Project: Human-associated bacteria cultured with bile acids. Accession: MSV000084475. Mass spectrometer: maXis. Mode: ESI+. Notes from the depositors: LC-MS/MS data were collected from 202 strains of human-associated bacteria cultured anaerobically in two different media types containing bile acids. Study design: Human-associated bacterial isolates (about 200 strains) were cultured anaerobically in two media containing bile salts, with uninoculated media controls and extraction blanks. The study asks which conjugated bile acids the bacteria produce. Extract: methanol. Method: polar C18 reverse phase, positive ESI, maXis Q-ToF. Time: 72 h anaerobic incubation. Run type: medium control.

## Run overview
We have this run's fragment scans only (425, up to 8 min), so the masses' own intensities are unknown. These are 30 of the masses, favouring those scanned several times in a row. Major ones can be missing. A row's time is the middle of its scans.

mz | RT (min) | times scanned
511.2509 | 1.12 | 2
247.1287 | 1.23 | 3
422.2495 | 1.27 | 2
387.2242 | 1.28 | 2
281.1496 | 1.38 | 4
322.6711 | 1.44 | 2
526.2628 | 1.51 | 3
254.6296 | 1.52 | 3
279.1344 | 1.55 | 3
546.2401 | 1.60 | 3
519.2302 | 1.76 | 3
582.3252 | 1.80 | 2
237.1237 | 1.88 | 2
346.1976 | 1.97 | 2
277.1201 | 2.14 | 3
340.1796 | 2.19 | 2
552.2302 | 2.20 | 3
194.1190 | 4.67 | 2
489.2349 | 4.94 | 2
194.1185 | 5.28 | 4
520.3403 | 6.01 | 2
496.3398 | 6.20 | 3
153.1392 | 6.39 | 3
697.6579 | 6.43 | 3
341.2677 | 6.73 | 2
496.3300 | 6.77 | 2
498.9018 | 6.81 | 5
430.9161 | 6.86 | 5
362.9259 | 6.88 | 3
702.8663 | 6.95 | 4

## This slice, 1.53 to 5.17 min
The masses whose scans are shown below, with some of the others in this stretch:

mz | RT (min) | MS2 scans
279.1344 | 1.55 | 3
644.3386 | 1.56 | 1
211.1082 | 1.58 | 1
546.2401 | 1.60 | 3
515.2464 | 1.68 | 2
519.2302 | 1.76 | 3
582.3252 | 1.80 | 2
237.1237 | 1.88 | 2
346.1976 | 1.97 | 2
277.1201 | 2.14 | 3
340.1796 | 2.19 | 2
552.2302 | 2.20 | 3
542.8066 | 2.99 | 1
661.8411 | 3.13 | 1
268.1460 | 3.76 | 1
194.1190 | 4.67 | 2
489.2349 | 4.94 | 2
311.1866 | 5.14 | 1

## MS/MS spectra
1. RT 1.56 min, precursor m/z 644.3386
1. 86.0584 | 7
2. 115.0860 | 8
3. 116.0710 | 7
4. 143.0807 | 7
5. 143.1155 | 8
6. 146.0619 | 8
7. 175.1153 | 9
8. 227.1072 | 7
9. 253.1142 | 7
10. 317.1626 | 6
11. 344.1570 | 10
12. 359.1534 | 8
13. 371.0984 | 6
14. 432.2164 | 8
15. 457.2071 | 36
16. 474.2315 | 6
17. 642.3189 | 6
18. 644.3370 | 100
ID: Low-mass fragments fit 143.0807 C6H11N2O2+, 116.0710 C5H10NO2+, 115.0860 C5H11N2O+.

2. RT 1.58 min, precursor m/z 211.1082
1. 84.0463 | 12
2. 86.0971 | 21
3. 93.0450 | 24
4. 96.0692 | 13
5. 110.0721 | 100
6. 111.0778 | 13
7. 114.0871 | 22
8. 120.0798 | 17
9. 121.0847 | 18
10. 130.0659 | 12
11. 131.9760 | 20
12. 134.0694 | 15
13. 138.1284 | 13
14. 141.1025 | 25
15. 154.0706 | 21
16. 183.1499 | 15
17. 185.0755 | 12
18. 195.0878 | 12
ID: Best ion formula, uncertain: C10H15N2O3+.

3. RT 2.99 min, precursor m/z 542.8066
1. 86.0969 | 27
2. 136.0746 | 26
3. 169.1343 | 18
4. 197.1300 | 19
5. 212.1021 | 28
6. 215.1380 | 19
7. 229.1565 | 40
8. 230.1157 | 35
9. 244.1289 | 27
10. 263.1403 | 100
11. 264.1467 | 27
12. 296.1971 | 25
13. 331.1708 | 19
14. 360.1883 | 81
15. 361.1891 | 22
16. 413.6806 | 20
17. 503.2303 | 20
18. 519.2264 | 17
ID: Low-mass fragments fit 169.1343 C9H17N2O+, 86.0969 C5H12N+. Possible markers: 86.0969 (leucine or isoleucine immonium).

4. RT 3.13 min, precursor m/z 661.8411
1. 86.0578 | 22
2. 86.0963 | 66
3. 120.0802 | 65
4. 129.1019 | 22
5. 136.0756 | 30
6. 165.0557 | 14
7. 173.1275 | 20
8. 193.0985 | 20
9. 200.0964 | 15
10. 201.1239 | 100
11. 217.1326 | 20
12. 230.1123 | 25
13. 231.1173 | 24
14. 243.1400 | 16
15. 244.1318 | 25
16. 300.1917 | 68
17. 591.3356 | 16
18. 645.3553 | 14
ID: Low-mass fragments fit 120.0802 C8H10N+, 86.0963 C5H12N+. Possible markers: 120.0802 (phenylalanine immonium), 86.0963 (leucine or isoleucine immonium).

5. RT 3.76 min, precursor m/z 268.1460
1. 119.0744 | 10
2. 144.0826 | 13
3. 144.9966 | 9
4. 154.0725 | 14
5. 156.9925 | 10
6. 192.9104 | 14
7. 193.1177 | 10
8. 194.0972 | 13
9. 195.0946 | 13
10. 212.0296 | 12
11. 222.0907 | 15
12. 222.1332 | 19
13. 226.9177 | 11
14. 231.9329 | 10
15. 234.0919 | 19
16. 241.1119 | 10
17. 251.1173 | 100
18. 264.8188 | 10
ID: Best ion formula, uncertain: C16H18N3O+. This scan alone may not settle the call. Estimated probability 0.78.
Fragment ions:
  194.0972 C14H12N+ (loss of C2H6N2O)
  222.0907 C15H12NO+ (loss of CH6N2)
  251.1173 C16H15N2O+ (loss of NH3)

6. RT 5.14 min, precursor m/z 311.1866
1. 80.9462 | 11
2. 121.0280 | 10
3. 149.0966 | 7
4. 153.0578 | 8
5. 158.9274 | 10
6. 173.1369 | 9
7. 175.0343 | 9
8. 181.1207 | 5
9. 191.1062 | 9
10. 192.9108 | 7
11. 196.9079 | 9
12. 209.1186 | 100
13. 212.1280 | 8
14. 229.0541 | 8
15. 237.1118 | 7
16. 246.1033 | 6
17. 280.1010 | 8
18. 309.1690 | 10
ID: Ion formula C17H27O5+; adduct and structure open. This scan alone may not settle the call.

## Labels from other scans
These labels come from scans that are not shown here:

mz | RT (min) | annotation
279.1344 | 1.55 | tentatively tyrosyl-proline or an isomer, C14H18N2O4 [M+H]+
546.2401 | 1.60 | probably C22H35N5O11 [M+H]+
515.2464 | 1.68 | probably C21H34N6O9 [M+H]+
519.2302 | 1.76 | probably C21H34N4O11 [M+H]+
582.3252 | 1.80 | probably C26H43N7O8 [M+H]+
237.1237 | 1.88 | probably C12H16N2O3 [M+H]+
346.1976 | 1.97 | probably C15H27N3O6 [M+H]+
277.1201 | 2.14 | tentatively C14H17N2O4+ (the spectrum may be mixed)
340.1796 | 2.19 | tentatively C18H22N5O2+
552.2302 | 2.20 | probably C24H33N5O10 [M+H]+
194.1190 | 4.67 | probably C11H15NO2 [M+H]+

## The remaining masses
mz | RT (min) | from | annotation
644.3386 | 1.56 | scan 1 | no label
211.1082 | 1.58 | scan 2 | tentatively C10H15N2O3+
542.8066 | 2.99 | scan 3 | no label
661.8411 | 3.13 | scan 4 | no label
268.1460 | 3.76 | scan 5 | tentatively C16H18N3O+
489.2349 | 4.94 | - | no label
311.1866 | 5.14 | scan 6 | probably C17H27O5+